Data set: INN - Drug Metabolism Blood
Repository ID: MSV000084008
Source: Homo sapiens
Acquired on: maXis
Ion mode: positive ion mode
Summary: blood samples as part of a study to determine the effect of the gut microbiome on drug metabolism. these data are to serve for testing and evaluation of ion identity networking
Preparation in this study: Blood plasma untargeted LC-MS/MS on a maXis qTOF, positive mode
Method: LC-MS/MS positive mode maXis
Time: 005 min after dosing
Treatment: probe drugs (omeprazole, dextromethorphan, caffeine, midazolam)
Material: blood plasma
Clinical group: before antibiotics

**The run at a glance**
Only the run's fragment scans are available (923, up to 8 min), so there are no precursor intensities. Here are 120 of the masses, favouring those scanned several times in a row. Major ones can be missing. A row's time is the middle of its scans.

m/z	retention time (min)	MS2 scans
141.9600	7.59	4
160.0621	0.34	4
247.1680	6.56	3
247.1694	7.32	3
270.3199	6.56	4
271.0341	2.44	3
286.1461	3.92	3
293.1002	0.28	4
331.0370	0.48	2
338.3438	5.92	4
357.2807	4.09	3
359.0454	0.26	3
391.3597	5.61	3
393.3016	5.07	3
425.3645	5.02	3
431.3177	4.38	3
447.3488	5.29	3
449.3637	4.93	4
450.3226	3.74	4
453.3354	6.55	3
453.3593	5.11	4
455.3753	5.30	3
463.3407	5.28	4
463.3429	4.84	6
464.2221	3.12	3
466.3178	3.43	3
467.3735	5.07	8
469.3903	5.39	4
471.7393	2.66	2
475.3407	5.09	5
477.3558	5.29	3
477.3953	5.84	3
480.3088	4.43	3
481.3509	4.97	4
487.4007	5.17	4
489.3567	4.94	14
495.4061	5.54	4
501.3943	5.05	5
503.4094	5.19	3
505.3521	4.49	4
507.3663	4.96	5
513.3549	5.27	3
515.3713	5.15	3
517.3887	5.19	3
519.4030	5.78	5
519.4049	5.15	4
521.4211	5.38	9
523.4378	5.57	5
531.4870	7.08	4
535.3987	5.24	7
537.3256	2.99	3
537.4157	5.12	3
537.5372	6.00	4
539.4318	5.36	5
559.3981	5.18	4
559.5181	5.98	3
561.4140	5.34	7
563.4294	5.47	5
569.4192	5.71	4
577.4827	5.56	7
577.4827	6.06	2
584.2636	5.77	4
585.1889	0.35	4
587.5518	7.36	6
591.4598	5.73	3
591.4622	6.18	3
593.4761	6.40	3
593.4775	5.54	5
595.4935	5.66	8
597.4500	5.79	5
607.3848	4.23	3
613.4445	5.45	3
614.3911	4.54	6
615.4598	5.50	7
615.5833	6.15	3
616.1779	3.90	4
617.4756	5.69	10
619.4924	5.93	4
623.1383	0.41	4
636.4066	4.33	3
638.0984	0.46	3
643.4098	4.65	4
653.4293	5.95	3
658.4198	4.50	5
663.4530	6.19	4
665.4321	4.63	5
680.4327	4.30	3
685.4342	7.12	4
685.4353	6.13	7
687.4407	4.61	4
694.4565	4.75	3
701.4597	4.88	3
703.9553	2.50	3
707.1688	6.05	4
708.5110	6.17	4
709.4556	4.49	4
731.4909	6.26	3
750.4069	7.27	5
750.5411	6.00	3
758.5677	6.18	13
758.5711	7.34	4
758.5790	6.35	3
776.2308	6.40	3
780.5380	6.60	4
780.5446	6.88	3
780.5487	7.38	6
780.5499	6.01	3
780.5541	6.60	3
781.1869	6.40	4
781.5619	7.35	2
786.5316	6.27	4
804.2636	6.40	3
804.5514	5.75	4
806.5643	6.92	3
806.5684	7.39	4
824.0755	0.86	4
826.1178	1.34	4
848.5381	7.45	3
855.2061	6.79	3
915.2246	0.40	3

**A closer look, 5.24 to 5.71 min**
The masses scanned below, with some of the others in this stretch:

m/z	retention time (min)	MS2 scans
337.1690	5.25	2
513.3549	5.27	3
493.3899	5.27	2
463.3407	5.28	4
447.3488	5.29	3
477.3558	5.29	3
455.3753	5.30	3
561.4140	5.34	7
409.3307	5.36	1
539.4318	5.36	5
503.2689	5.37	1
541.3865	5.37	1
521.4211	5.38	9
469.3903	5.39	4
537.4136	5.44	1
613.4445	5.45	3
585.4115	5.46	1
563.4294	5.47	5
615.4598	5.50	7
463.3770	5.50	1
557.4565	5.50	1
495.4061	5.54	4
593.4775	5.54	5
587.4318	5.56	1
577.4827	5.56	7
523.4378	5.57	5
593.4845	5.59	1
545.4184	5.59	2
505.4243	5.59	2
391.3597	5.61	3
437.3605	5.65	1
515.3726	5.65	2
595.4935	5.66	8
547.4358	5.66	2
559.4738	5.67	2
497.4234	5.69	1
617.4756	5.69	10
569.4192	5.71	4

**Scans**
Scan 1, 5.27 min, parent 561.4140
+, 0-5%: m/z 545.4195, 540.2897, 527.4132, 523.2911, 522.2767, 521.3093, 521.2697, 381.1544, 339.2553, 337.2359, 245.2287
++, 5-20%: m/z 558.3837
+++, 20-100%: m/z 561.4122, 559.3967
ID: Ion formula probably C32H58NaO6+. This scan alone may not settle the call.

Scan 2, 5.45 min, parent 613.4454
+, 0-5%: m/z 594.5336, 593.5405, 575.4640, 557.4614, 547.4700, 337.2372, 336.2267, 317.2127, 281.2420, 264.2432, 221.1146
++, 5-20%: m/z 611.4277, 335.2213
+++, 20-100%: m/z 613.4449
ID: Ion formula probably C38H61O6+. This scan alone may not settle the call.

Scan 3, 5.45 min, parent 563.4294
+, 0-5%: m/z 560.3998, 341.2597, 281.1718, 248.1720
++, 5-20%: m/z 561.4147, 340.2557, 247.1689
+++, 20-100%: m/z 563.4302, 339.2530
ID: Ion formula probably C32H60NaO6+.

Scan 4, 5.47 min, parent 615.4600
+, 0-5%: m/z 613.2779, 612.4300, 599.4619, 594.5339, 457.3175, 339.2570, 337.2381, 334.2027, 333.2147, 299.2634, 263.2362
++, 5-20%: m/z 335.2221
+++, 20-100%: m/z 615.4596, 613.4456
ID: C36H64NaO6+; most likely C36H64O6 as [M+Na]+. No structure assigned.

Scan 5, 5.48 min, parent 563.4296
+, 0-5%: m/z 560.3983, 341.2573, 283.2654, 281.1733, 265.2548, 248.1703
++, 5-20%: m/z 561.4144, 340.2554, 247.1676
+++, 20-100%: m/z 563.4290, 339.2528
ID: Ion formula probably C32H60NaO6+.

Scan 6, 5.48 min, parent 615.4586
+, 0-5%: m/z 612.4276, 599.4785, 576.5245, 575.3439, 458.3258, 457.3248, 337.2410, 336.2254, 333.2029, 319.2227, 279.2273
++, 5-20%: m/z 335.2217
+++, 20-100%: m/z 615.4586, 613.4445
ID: C36H64NaO6+; most likely C36H64O6 as [M+Na]+. No structure assigned.

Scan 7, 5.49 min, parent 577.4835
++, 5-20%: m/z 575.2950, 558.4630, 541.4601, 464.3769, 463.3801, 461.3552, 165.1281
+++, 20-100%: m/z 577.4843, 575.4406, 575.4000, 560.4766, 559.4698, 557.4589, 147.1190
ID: Ion formula probably C36H65O5+.

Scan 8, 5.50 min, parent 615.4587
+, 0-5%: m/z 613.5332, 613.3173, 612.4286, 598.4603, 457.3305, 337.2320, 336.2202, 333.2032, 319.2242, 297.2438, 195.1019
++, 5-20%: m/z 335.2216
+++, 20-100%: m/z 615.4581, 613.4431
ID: C36H64NaO6+; most likely C36H64O6 as [M+Na]+. No structure assigned.

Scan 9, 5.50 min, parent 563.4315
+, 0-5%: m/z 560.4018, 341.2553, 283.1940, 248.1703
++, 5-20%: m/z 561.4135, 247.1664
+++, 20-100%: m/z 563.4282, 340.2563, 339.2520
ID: Ion formula probably C32H60NaO6+.

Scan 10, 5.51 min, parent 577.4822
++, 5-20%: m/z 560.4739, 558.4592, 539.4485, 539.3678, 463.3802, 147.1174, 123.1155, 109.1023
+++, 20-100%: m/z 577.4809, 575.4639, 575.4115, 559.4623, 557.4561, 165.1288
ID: The ion is C36H65O5+. This scan alone may not settle the call.

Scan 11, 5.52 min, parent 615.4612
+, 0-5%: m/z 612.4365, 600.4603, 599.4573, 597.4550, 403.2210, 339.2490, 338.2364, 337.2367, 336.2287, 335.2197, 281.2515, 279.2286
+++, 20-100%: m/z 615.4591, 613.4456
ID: Ion formula probably C36H64NaO6+.

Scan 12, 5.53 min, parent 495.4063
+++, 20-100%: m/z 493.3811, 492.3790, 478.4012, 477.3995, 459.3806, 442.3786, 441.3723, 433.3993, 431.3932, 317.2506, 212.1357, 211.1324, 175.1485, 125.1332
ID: Ion formula probably C30H55O5+.
Fragment ions:
m/z 125.1332 C9H17+
m/z 175.1485 C13H19+
m/z 211.1324 C12H19O3+
m/z 431.3932 C29H51O2+ (loss of CH2O2 + H2O)
m/z 433.3993 C29H53O2+ (loss of CH2O3)
m/z 441.3723 C30H49O2+ (loss of 3 H2O)
m/z 459.3806 C30H51O3+ (loss of 2 H2O)
m/z 477.3995 C30H53O4+ (loss of H2O)

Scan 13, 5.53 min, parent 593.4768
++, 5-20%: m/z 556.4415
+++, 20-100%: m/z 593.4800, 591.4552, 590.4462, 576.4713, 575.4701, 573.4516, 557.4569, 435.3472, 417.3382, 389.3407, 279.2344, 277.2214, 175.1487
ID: Appears at about the same time as scan 4, and together they fit one molecule, C36H64O6, as [M+Na]+ there and [M+H]+ here. That would make the ion C36H65O6+.
Fragment ions:
m/z 175.1487 C13H19+
m/z 279.2344 C18H31O2+
m/z 389.3407 C26H45O2+
m/z 417.3382 C27H45O3+
m/z 435.3472 C27H47O4+
m/z 557.4569 C36H61O4+ (loss of 2 H2O)
m/z 575.4701 C36H63O5+ (loss of H2O)
m/z 593.4800 precursor

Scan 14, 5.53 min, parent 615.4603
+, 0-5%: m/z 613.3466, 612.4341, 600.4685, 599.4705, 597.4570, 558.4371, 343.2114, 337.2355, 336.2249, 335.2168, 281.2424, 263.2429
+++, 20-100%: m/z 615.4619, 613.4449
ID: C36H64NaO6+; most likely C36H64O6 as [M+Na]+. No structure assigned.

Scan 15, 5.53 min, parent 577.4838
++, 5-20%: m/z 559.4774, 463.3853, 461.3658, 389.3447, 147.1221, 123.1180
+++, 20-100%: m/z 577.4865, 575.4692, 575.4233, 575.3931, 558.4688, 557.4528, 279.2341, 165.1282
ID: Ion formula probably C36H65O5+.

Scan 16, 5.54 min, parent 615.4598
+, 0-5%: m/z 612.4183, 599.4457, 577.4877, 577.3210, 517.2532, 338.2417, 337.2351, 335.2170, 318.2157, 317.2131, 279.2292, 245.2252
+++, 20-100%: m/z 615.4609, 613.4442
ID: C36H64NaO6+; most likely C36H64O6 as [M+Na]+. No structure assigned.

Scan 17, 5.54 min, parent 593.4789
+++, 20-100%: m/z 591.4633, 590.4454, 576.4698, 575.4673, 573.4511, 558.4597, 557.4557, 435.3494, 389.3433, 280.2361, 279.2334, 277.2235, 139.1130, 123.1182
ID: Appears at about the same time as scan 4, and the two masses fit one molecule, C36H64O6, as [M+Na]+ there and [M+H]+ here. That would make the ion C36H65O6+.
Fragment ions:
m/z 123.1182 C9H15+
m/z 139.1130 C9H15O+
m/z 279.2334 C18H31O2+
m/z 389.3433 C26H45O2+
m/z 435.3494 C27H47O4+
m/z 557.4557 C36H61O4+ (loss of 2 H2O)
m/z 575.4673 C36H63O5+ (loss of H2O)

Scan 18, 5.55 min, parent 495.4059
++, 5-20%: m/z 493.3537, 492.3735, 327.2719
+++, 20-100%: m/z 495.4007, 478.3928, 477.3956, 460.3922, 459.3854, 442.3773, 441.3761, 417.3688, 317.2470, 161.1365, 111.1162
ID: Ion formula probably C30H55O5+.
Fragment ions:
m/z 111.1162 C8H15+
m/z 417.3688 C28H49O2+ (loss of C2H6O3)
m/z 441.3761 C30H49O2+ (loss of 3 H2O)
m/z 459.3854 C30H51O3+ (loss of 2 H2O)
m/z 477.3956 C30H53O4+ (loss of H2O)
m/z 495.4007 precursor

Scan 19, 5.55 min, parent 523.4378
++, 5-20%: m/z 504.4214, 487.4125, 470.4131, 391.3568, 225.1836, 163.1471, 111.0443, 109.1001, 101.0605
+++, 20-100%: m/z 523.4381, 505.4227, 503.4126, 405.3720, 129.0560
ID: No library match. Tentative formulas, best first: C32H59O5+, score 0.55. Top candidate: [M+H]+ of C32H58O5. Assuming C32H59O5+: fragment formulas: 505.4227 C32H57O4+, 487.4125 C32H55O3+, 405.3720 C27H49O2+, 391.3568 C26H47O2+, 225.1836 C14H25O2+, 163.1471 C12H19+, 129.0560 C6H9O3+, 111.0443 C6H7O2+, 109.1001 C8H13+, 101.0605 C5H9O2+. Neutral losses: H2O to 505.4227, 2 H2O to 487.4125.

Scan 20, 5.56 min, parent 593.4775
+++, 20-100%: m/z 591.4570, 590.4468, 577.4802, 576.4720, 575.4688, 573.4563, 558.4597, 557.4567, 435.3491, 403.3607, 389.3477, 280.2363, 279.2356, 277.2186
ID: Elutes with scan 4, and together they fit one molecule, C36H64O6, as [M+Na]+ there and [M+H]+ here. That would make the ion C36H65O6+.
Fragment ions:
m/z 277.2186 C18H29O2+
m/z 403.3607 C27H47O2+
m/z 435.3491 C27H47O4+
m/z 557.4567 C36H61O4+ (loss of 2 H2O)
m/z 575.4688 C36H63O5+ (loss of H2O)

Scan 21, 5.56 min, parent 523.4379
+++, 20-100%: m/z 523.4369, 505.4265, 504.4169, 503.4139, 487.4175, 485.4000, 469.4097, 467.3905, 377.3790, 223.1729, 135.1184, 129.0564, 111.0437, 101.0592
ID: Level 4: C32H59O5+.
Fragment ions:
m/z 101.0592 C5H9O2+
m/z 111.0437 C6H7O2+
m/z 129.0564 C6H9O3+
m/z 135.1184 C10H15+
m/z 377.3790 C26H49O+
m/z 469.4097 C32H53O2+ (loss of 3 H2O)
m/z 487.4175 C32H55O3+ (loss of 2 H2O)
m/z 505.4265 C32H57O4+ (loss of H2O)
m/z 523.4369 precursor

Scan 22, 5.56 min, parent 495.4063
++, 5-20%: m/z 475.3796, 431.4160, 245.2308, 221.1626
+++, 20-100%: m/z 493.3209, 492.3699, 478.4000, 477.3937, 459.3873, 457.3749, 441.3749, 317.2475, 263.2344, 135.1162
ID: Ion formula probably C30H55O5+.
Fragment ions:
m/z 135.1162 C10H15+
m/z 263.2344 C18H31O+
m/z 441.3749 C30H49O2+ (loss of 3 H2O)
m/z 459.3873 C30H51O3+ (loss of 2 H2O)
m/z 477.3937 C30H53O4+ (loss of H2O)

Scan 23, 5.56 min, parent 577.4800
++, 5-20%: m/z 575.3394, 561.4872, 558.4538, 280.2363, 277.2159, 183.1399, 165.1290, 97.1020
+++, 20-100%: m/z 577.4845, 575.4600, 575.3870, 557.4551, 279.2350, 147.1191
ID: Ion formula probably C36H65O5+. This scan alone may not settle the call.

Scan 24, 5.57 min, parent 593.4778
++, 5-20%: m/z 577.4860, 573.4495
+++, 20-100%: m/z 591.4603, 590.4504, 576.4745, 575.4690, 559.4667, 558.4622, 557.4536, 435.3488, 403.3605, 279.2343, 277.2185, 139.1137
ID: Elutes with scan 4, and the two masses fit one molecule, C36H64O6, as [M+Na]+ there and [M+H]+ here. That would make the ion C36H65O6+.
Fragment ions:
m/z 277.2185 C18H29O2+
m/z 279.2343 C18H31O2+
m/z 403.3605 C27H47O2+
m/z 435.3488 C27H47O4+
m/z 557.4536 C36H61O4+ (loss of 2 H2O)
m/z 575.4690 C36H63O5+ (loss of H2O)

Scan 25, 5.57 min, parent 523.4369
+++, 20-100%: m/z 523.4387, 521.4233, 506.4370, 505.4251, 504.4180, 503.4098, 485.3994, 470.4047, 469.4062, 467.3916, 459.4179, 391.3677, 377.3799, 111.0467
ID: Ion formula probably C32H59O5+. This ion alone may not settle the call.

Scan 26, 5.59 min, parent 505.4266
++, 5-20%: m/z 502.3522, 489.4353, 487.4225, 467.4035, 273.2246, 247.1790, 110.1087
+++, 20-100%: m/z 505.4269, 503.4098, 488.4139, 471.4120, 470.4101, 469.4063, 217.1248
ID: Ion formula probably C32H57O4+. This spectrum alone may not be enough to confirm it.

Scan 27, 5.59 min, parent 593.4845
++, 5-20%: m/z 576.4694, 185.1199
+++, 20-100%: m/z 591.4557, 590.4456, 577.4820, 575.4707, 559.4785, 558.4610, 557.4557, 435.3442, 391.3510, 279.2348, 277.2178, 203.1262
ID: Ion formula probably C36H65O6+. This scan alone may not settle the call.
Fragment ions:
m/z 203.1262 C10H19O4+
m/z 277.2178 C18H29O2+
m/z 279.2348 C18H31O2+
m/z 435.3442 C27H47O4+
m/z 557.4557 C36H61O4+ (loss of 2 H2O)
m/z 575.4707 C36H63O5+ (loss of H2O)

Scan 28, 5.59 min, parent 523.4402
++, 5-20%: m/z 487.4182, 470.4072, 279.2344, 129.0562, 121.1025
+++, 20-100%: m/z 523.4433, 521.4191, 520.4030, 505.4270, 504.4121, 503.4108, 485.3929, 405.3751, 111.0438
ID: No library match. Tentative formulas, best first: C32H59O5+, score 0.65. Top candidate: [M+H]+ of C32H58O5. Assuming C32H59O5+: assigned product ions: 505.4270 C32H57O4+, 487.4182 C32H55O3+, 405.3751 C27H49O2+, 279.2344 C18H31O2+, 129.0562 C6H9O3+, 121.1025 C9H13+, 111.0438 C6H7O2+. Neutral losses: H2O to 505.4270, 2 H2O to 487.4182.

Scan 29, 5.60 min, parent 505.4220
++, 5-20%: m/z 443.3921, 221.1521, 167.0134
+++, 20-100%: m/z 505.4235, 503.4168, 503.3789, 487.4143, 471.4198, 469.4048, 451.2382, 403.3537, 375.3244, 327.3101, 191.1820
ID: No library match. Formula: undetermined. Neutral losses: H2O to 487.4143.

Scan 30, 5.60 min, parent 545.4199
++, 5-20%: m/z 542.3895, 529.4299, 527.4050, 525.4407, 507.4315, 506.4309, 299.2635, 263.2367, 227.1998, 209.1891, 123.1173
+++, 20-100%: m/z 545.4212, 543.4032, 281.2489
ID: Ion formula probably C34H57O5+.

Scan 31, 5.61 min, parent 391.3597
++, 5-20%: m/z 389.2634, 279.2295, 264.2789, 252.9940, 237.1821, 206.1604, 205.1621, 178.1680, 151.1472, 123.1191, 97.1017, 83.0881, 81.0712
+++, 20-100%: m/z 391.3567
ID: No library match. Formula: undetermined. Small ions: 97.1017 C7H13+, 81.0712 C6H9+.

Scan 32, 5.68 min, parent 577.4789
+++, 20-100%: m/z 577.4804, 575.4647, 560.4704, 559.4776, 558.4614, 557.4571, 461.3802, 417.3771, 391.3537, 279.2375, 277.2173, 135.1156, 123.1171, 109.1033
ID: Ion formula probably C36H65O5+. This scan alone may not settle the call.

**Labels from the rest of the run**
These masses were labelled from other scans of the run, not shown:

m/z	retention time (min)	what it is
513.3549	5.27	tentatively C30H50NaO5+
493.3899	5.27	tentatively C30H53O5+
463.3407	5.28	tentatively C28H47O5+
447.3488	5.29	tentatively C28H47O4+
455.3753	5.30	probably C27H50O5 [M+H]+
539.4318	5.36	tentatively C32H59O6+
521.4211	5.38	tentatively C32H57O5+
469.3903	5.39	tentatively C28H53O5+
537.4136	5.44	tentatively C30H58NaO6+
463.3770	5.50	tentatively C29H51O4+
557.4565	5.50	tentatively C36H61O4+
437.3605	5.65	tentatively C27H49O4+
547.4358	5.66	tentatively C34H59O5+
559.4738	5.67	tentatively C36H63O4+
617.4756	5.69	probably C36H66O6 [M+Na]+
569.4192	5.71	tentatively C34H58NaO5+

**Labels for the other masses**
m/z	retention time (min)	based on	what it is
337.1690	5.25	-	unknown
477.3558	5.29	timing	probably [M+Na]+ of the molecule that gives 455.3753 (C27H50O5)
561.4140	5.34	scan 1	tentatively C32H58NaO6+
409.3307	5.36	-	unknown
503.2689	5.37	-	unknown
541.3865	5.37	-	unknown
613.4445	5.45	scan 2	tentatively C38H61O6+
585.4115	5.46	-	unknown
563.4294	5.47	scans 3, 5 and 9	tentatively C32H60NaO6+
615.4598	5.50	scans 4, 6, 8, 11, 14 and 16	probably C36H64O6 [M+Na]+
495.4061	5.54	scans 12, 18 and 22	tentatively C30H55O5+
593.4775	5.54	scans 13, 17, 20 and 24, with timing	probably [M+H]+ of the molecule that gives 615.4598 (C36H64O6)
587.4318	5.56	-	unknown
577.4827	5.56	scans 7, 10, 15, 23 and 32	tentatively C36H65O5+
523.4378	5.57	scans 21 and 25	C32H59O5+
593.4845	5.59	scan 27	tentatively C36H65O6+
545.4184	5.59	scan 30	tentatively C34H57O5+
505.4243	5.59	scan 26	tentatively C32H57O4+
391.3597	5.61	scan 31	unknown
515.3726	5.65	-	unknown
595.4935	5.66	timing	probably [M+H]+ of the molecule that gives 617.4756 (C36H66O6)
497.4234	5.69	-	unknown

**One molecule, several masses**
- At 5.30 min, 2 masses probably come from one molecule, C27H50O5: 455.3753 [M+H]+ and 477.3558 [M+Na]+.
- At 5.50 min, 2 masses probably come from one molecule, C36H64O6: 615.4598 [M+Na]+ and 593.4775 [M+H]+.
- At 5.69 min, 2 masses probably come from one molecule, C36H66O6: 617.4756 [M+Na]+ and 595.4935 [M+H]+.